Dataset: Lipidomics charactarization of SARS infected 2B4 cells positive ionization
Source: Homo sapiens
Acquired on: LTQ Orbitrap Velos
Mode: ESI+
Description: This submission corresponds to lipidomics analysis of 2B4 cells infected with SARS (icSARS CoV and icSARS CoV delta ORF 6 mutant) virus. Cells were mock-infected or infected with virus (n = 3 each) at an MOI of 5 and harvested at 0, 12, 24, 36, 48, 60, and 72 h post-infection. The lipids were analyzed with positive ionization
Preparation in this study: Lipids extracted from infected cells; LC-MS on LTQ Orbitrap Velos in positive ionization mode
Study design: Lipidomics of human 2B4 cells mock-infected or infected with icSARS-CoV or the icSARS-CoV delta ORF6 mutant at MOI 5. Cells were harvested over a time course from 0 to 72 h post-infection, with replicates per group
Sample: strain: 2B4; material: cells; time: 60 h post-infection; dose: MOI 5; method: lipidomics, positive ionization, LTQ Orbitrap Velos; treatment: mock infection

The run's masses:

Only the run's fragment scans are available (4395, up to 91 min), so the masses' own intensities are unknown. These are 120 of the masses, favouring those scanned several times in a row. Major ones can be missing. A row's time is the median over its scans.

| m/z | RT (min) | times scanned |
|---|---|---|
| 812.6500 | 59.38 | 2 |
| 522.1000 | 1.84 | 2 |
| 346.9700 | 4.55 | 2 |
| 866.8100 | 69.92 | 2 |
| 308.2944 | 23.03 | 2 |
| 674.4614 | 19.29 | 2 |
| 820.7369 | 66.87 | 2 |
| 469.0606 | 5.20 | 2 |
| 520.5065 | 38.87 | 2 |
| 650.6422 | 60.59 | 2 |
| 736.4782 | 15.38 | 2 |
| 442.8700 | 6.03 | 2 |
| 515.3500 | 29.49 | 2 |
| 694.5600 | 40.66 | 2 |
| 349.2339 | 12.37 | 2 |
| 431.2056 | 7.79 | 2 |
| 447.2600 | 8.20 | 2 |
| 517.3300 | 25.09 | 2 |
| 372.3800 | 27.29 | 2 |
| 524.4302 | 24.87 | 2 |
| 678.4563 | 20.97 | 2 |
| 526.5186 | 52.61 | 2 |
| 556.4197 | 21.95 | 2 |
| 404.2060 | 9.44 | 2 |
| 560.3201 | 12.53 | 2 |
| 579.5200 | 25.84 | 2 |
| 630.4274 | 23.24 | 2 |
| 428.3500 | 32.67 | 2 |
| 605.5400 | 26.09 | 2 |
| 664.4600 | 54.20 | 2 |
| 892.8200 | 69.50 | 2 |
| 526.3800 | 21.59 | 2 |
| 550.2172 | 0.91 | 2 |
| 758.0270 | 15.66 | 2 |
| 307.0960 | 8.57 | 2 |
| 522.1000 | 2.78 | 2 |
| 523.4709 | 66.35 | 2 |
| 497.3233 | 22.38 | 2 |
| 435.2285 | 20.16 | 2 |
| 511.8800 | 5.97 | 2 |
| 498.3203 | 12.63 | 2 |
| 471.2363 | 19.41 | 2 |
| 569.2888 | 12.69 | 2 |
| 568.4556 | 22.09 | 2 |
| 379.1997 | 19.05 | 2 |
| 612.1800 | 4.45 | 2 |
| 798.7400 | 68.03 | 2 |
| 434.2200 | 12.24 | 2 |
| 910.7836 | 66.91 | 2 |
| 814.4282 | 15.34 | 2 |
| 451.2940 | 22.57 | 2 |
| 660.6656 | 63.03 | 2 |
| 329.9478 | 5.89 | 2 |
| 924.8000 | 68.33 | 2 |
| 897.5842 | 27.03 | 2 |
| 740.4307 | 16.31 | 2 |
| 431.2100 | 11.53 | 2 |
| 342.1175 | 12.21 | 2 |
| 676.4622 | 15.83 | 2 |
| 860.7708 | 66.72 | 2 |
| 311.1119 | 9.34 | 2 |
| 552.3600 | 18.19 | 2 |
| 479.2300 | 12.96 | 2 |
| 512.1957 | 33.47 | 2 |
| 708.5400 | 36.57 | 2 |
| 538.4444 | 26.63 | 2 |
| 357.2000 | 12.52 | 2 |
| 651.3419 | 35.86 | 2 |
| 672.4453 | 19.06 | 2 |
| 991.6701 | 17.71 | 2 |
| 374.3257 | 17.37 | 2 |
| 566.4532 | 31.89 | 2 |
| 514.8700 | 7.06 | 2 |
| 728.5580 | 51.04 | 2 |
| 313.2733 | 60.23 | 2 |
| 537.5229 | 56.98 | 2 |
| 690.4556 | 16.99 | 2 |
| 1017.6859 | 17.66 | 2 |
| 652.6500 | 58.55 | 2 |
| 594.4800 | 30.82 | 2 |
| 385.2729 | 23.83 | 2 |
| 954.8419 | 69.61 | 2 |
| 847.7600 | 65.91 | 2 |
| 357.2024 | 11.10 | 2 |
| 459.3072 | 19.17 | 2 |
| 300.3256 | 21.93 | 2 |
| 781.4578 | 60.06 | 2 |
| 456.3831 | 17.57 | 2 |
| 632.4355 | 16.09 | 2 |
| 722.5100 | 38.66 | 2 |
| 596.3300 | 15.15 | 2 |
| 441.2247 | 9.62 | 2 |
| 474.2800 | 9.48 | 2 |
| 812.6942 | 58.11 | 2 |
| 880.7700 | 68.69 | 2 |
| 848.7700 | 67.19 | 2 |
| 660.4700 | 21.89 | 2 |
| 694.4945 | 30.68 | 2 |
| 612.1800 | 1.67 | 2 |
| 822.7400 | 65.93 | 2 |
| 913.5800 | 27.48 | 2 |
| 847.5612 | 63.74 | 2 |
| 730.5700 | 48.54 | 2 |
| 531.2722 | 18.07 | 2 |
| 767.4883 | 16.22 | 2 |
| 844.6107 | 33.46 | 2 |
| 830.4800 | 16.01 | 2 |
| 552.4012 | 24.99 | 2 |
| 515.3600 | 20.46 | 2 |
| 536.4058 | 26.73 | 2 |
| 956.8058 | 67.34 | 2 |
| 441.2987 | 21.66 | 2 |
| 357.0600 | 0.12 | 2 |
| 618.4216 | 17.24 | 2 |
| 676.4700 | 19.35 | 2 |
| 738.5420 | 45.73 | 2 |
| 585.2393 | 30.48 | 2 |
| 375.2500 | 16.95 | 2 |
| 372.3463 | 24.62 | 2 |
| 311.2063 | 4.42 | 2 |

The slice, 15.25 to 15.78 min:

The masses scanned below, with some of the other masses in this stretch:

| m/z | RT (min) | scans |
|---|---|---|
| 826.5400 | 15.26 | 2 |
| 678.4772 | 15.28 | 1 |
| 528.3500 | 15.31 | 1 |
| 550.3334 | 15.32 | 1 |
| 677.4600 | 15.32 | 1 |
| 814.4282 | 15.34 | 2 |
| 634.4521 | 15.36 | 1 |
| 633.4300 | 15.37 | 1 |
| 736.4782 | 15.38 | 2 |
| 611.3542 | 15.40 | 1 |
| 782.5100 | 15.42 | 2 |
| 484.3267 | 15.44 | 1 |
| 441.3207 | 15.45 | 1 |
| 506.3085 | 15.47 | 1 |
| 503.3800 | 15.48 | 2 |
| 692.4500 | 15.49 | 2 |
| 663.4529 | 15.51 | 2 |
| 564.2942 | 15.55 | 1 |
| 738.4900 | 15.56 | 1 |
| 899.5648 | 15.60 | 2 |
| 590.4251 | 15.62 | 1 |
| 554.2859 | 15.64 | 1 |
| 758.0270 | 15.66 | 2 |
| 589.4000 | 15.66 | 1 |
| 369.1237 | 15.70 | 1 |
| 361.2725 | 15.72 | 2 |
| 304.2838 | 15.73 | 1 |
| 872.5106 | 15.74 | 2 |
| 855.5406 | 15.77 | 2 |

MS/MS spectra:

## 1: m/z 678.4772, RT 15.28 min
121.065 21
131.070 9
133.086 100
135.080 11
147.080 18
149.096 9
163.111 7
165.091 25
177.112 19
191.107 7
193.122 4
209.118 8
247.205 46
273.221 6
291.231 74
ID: Tentatively CCCCCCCCCc1ccc(OCCOCCOCCOCCOCCOCCOCCOCCOCCOCCO)cc1 or a related isomer (C35H64O11, [M+NH4]+). Likely class: Phenol ethers.
Peak formulas, by exact mass: m/z 121.065 C8H9O+ | m/z 131.070 C6H11O3+ | m/z 133.086 C6H13O3+ | m/z 135.080 C9H11O+ | m/z 147.080 C10H11O+ | m/z 149.096 C10H13O+ | m/z 163.111 C11H15O+ | m/z 165.091 C10H13O2+ | m/z 177.112 C8H17O4+ | m/z 191.107 C12H15O2+ | m/z 193.122 C12H17O2+ | m/z 209.118 C12H17O3+ | m/z 247.205 C17H27O+ | m/z 273.221 C19H29O+ | m/z 291.231 C19H31O2+
Structure candidates for C35H64O11 [M+NH4]+, most likely first: 34% CCCCCCCCCc1ccc(OCCOCCOCCOCCOCCOCCOCCOCCOCCOCCO)cc1 | 6% CC(C)CC(C)CC(C)c1ccc(OCCOCCOCCOCCOCCOCCOCCOCCOCCOCCO)cc1 | 6% CCC(C)CCC(CC)c1ccc(OCCOCCOCCOCCOCCOCCOCCOCCOCCOCCO)cc1 | 4% CCCCCCC(C)(C)c1ccc(OCCOCCOCCOCCOCCOCCOCCOCCOCCOCCO)cc1 | 3% CC(C)CCCCCCc1ccc(OCCOCCOCCOCCOCCOCCOCCOCCOCCOCCO)cc1 | 47% not listed

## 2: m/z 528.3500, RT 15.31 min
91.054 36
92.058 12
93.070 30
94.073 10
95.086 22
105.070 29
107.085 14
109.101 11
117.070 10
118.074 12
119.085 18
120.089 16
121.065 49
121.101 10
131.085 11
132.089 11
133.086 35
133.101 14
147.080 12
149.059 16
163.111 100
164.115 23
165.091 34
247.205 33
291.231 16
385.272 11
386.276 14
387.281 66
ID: By mass alone: 133.101 C10H13+, 131.085 C10H11+, 121.101 C9H13+, 119.085 C9H11+, 117.070 C9H9+, 109.101 C8H13+, 107.085 C8H11+, 105.070 C8H9+, 95.086 C7H11+, 93.070 C7H9+, 91.054 C7H7+. Commonly read as 91.054 (benzyl or tropylium), though other structures fit. No confident formula. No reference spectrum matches.

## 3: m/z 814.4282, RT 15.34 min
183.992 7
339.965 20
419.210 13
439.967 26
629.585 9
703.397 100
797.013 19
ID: Tentatively CC(C)(c1ccc(O)cc1)c1ccc(OCC(O)COc2ccc(C(C)(C)c3ccc(OCC(O)COc4ccc(C(C)(C)c5ccc(O)cc5)cc4)cc3)cc2)cc1 (C51H56O8, [M+NH4]+). Likely class: Benzene and substituted derivatives. This scan alone may not settle the call.
Peak formulas, by exact mass: m/z 419.210 C26H29NO4+• | m/z 703.397 C46H55O6+ loss of C5H5NO2
Structure candidates for C51H56O8 [M+NH4]+, most likely first: 67% CC(C)(c1ccc(O)cc1)c1ccc(OCC(O)COc2ccc(C(C)(C)c3ccc(OCC(O)COc4ccc(C(C)(C)c5ccc(O)cc5)cc4)cc3)cc2)cc1 | 33% not listed

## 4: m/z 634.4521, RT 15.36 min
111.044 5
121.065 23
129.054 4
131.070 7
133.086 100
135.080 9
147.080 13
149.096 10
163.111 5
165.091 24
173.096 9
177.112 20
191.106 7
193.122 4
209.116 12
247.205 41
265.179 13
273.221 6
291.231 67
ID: Tentatively Nonoxynol-9, CCCCCCCCCc1ccc(OCCOCCOCCOCCOCCOCCOCCOCCOCCO)cc1 (C33H60O10, [M+NH4]+).
Peak formulas, by exact mass: m/z 111.044 C6H7O2+ | m/z 121.065 C8H9O+ | m/z 129.054 C6H9O3+ | m/z 131.070 C6H11O3+ | m/z 133.086 C6H13O3+ | m/z 135.080 C9H11O+ | m/z 147.080 C10H11O+ | m/z 149.096 C10H13O+ | m/z 163.111 C11H15O+ | m/z 165.091 C10H13O2+ | m/z 173.096 C12H13O+ | m/z 177.112 C8H17O4+ | m/z 191.106 C12H15O2+ | m/z 193.122 C12H17O2+ | m/z 209.116 C12H17O3+ | m/z 247.205 C17H27O+ | m/z 265.179 C16H25O3+ | m/z 273.221 C19H29O+ | m/z 291.231 C19H31O2+
Structure candidates for C33H60O10 [M+NH4]+, most likely first: 65% Nonoxynol-9, CCCCCCCCCc1ccc(OCCOCCOCCOCCOCCOCCOCCOCCOCCO)cc1 | 6% CCC(C)CC(C)(CC)c1ccc(OCCOCCOCCOCCOCCOCCOCCOCCOCCO)cc1 | 5% CCC(C)CCC(CC)c1ccc(OCCOCCOCCOCCOCCOCCOCCOCCOCCO)cc1 | 4% CCCCCCC(C)(C)c1ccc(OCCOCCOCCOCCOCCOCCOCCOCCOCCO)cc1 | 20% not listed

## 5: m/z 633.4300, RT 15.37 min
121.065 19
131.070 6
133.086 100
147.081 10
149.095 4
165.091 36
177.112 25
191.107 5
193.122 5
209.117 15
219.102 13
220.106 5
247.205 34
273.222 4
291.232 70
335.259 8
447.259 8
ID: Tentative composition C32H61N2O10+.
Peak formulas, by exact mass: m/z 121.065 C8H9O+ | m/z 131.070 C6H11O3+ | m/z 133.086 C6H13O3+ | m/z 147.081 C10H11O+ | m/z 149.095 C10H13O+ | m/z 165.091 C10H13O2+ | m/z 177.112 C8H17O4+ | m/z 191.107 C12H15O2+ | m/z 193.122 C12H17O2+ | m/z 209.117 C12H17O3+ | m/z 219.102 C13H15O3+ | m/z 247.205 C17H27O+ | m/z 273.222 C19H29O+ | m/z 291.232 C19H31O2+ | m/z 335.259 C21H35O3+ | m/z 447.259 C22H39O9+ loss of C10H22N2O
Structure candidates for C32H57NO10 [M+NH4]+, most likely first: 18% CCCCCCCCCc1ccc(OCCOCCOCCOCCOCCOCCOCCOCCOC(N)=O)cc1 (in silico) | 82% not listed

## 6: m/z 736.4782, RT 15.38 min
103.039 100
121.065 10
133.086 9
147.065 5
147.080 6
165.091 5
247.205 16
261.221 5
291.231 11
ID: Tentative composition C37H70NO13+. This scan alone may not settle the call.
Peak formulas, by exact mass: m/z 103.039 C4H7O3+ | m/z 121.065 C8H9O+ | m/z 133.086 C6H13O3+ | m/z 147.065 C6H11O4+ | m/z 147.080 C10H11O+ | m/z 165.091 C10H13O2+ | m/z 247.205 C17H27O+ | m/z 261.221 C18H29O+ | m/z 291.231 C19H31O2+
Structure candidates for C37H66O13 [M+NH4]+, most likely first: 28% CCCCCCCCCc1ccc(OCCOCCOCCOCCOCCOCCOCCOCCOCCOCCOCC(=O)O)cc1 | 4% CCC(C)CCC(CC)c1ccc(OCCOCCOCCOCCOCCOCCOCCOCCOCCOCCOCC(=O)O)cc1 | 68% not listed

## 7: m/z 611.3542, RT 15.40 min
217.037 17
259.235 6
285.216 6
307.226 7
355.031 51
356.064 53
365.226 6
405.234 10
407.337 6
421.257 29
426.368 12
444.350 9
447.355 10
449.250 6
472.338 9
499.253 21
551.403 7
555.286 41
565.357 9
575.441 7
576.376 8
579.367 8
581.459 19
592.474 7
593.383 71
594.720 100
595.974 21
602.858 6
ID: Tentative composition C34H52NaO8+.

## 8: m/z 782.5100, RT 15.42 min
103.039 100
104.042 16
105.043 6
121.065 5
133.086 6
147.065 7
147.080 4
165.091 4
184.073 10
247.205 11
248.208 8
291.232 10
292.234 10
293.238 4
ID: By mass alone: 133.086 C6H13O3+, 121.065 C8H9O+, 103.039 C4H7O3+. No confident formula. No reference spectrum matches.

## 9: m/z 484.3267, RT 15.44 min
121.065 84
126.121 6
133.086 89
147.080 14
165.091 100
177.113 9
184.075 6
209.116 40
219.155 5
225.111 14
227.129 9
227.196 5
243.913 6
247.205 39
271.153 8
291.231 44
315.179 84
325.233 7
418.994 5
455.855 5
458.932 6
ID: Formula candidates: C26H46NO7+, score 0.64. If C26H46NO7+: fragment formulas: 315.179 C16H27O6+, 291.231 C19H31O2+, 271.153 C14H23O5+, 247.205 C17H27O+, 225.111 C12H17O4+, 209.116 C12H17O3+, 184.075 C12H10NO+, 165.091 C10H13O2+, 147.080 C10H11O+, 121.065 C8H9O+. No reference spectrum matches.

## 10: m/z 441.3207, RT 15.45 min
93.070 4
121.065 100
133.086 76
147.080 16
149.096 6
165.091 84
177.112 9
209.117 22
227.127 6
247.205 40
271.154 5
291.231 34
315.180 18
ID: Tentatively CCCCCCCCCc1ccc(OCCOCCOCCOCCOCCO)cc1 or a related isomer (C25H44O6, [M+H]+).
Peak formulas, by exact mass: m/z 93.070 C7H9+ | m/z 121.065 C8H9O+ | m/z 147.080 C10H11O+ | m/z 149.096 C10H13O+ | m/z 165.091 C10H13O2+ | m/z 209.117 C12H17O3+ | m/z 227.127 C12H19O4+ | m/z 247.205 C17H27O+ loss of C8H18O5 | m/z 271.154 C14H23O5+ loss of C11H22O | m/z 291.231 C19H31O2+ loss of C6H14O4 | m/z 315.180 C16H27O6+ loss of C9H18
Structure candidates for C25H44O6 [M+H]+, most likely first: 12% CCCCCCCCCc1ccc(OCCOCCOCCOCCOCCO)cc1 | 9% CCCCCCC(C)(C)c1ccc(OCCOCCOCCOCCOCCO)cc1 | 4% CCC(C)CCC(CC)c1ccc(OCCOCCOCCOCCOCCO)cc1 | 75% not listed

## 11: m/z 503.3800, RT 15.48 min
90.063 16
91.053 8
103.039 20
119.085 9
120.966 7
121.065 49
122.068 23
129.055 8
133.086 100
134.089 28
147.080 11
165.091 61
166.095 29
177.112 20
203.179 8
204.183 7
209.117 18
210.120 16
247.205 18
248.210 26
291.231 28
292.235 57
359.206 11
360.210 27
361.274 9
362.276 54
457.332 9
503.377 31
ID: Tentative composition C30H51N2O4+. This scan alone may not settle the call.
Peak formulas, by exact mass: m/z 91.053 C7H7+ | m/z 103.039 C4H7O3+ | m/z 119.085 C9H11+ | m/z 121.065 C8H9O+ | m/z 129.055 C6H9O3+ | m/z 147.080 C10H11O+ | m/z 165.091 C10H13O2+ | m/z 203.179 C15H23+ | m/z 209.117 C12H17O3+ | m/z 247.205 C17H27O+ | m/z 291.231 C19H31O2+ | m/z 361.274 C23H37O3+ loss of C7H14N2O | m/z 457.332 C29H45O4+ loss of CH6N2

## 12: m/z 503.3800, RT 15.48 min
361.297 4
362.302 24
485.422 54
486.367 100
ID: Tentative composition C30H51N2O4+. This scan alone may not settle the call. Much of the strong signal is not assigned to this ion.

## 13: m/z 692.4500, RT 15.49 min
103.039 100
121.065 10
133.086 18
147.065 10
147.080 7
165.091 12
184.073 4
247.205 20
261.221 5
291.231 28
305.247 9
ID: By mass alone: 133.086 C6H13O3+, 121.065 C8H9O+, 103.039 C4H7O3+. Commonly read as 133.086 (polyethylene glycol unit), though other structures fit. Formula candidates: C42H62NO7+, score 0.39; C35H67NO10P+, score 0.18. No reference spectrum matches.

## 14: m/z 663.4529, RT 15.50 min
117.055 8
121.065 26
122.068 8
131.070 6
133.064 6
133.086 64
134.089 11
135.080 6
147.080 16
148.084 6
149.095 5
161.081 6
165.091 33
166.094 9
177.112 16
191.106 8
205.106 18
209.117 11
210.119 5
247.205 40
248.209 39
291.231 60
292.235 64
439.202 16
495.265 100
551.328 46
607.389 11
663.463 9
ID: Tentatively Tris(2,4-di-tert-butylphenyl)phosphate, CC(C)(C)c1ccc(OP(=O)(Oc2ccc(C(C)(C)C)cc2C(C)(C)C)Oc2ccc(C(C)(C)C)cc2C(C)(C)C)c(C(C)(C)C)c1 or a related isomer (C42H63O4P, [M+H]+).

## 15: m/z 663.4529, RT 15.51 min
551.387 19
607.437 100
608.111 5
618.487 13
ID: Tentative composition C42H64O4P+. This scan alone may not settle the call. Much of the strong signal is not assigned to this ion.

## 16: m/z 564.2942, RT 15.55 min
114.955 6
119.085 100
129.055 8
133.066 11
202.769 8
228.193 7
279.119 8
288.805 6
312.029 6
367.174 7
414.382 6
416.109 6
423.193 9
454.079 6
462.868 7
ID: By mass alone: 129.055 C6H9O3+, 119.085 C9H11+. No confident formula. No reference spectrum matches.

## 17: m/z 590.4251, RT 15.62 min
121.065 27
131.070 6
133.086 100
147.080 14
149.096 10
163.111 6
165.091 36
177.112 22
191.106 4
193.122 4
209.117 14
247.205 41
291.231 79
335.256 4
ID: Tentatively CCCCCCCCCc1ccc(OCCOCCOCCOCCOCCOCCOCCOCCO)cc1 or a related isomer (C31H56O9, [M+NH4]+).
Peak formulas, by exact mass: m/z 121.065 C8H9O+ | m/z 131.070 C6H11O3+ | m/z 147.080 C10H11O+ | m/z 149.096 C10H13O+ | m/z 163.111 C11H15O+ | m/z 165.091 C10H13O2+ | m/z 191.106 C12H15O2+ | m/z 193.122 C12H17O2+ | m/z 209.117 C12H17O3+ | m/z 247.205 C17H27O+ | m/z 291.231 C19H31O2+
Structure candidates for C31H56O9 [M+NH4]+, most likely first: 26% CCCCCCCCCc1ccc(OCCOCCOCCOCCOCCOCCOCCOCCO)cc1 | 6% CCCCCCC(C)(C)c1ccc(OCCOCCOCCOCCOCCOCCOCCOCCO)cc1 | 4% CCC(C)CCC(CC)c1ccc(OCCOCCOCCOCCOCCOCCOCCOCCO)cc1 | 4% CCCCC(CCCC)c1ccc(OCCOCCOCCOCCOCCOCCOCCOCCO)cc1 | 3% CCCCCC(C)(CC)c1ccc(OCCOCCOCCOCCOCCOCCOCCOCCO)cc1 | 57% not listed

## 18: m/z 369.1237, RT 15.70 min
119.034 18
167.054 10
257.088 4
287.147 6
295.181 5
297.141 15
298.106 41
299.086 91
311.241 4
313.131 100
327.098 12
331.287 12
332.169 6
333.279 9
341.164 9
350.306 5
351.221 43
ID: Tentative composition C21H22O4P+. This scan alone may not settle the call. Much of the strong signal is not assigned to this ion.

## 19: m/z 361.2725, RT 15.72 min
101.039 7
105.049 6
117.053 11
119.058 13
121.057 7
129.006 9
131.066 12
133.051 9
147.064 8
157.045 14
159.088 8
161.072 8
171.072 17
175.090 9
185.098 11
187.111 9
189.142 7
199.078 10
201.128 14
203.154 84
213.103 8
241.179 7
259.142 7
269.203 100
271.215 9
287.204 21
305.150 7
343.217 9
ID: Tentative composition C23H37O3+. Much of the strong signal is not assigned to this ion.

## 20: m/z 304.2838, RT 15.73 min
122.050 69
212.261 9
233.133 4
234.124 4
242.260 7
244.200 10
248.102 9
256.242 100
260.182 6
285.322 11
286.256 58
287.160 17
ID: Tentative composition C17H38NO3+. Much of the strong signal is not assigned to this ion.

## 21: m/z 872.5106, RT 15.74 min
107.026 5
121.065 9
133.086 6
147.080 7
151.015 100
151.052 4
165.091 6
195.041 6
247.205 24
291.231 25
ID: Tentative composition C48H74NO13+. This scan alone may not settle the call. Much of the strong signal is not assigned to this ion.

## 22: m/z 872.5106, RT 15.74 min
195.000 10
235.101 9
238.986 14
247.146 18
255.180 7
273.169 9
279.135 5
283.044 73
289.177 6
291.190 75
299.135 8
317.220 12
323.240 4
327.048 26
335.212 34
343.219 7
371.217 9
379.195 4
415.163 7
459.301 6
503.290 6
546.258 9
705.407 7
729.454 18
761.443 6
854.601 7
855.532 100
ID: Tentative composition C48H74NO13+. This scan alone may not settle the call.

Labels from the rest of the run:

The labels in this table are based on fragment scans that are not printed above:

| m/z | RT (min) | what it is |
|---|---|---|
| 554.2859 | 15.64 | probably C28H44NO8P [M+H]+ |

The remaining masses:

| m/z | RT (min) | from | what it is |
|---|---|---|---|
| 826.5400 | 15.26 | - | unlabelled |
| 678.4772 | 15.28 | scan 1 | tentatively CCCCCCCCCc1ccc(OCCOCCOCCOCCOCCOCCOCCOCCOCCOCCO)cc1 or an isomer, C35H64O11 [M+NH4]+, usually a lab contaminant |
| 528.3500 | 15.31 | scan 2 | unlabelled |
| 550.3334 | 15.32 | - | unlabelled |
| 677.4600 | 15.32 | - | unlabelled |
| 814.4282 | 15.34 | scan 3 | tentatively CC(C)(c1ccc(O)cc1)c1ccc(OCC(O)COc2ccc(C(C)(C)c3ccc(OCC(O)COc4ccc(C(C)(C)c5ccc(O)cc5)cc4)cc3)cc2)cc1, C51H56O8 [M+NH4]+, usually a lab contaminant |
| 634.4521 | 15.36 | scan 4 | tentatively Nonoxynol-9, C33H60O10 [M+NH4]+, usually a lab contaminant |
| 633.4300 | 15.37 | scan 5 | tentatively C32H61N2O10+ |
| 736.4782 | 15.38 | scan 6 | tentatively C37H70NO13+, in a PEG-type series, so probably a contaminant |
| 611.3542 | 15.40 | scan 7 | tentatively C34H52NaO8+ |
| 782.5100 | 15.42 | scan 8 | unlabelled |
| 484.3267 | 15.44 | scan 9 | unlabelled |
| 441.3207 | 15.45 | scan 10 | tentatively CCCCCCCCCc1ccc(OCCOCCOCCOCCOCCO)cc1 or an isomer, C25H44O6 [M+H]+, usually a lab contaminant |
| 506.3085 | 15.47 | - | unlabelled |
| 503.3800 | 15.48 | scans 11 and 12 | tentatively C30H51N2O4+ |
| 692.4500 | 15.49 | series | likely an ethoxylated polymer, one of a series with steps of C2H4O |
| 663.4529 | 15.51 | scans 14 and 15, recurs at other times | tentatively Tris(2,4-di-tert-butylphenyl)phosphate or an isomer, C42H63O4P [M+H]+, usually a lab contaminant (perhaps background, or a peak's tail) |
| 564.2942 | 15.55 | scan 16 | unlabelled |
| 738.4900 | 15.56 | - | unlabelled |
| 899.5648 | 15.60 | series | likely an ethoxylated polymer, one of a series with steps of C2H4O |
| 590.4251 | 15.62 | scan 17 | tentatively CCCCCCCCCc1ccc(OCCOCCOCCOCCOCCOCCOCCOCCO)cc1 or an isomer, C31H56O9 [M+NH4]+, usually a lab contaminant |
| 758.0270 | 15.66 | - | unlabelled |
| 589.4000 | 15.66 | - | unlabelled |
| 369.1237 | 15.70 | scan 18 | tentatively C21H22O4P+ (the spectrum may be mixed) |
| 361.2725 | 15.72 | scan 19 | tentatively C23H37O3+ (the spectrum may be mixed) |
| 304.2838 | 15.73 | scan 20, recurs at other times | tentatively C17H38NO3+ (the spectrum may be mixed) (perhaps background, or a peak's tail) |
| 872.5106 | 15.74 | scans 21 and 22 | tentatively C48H74NO13+ (the spectrum may be mixed), in a PEG-type series, so probably a contaminant |
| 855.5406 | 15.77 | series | likely an ethoxylated polymer, one of a series with steps of C2H4O |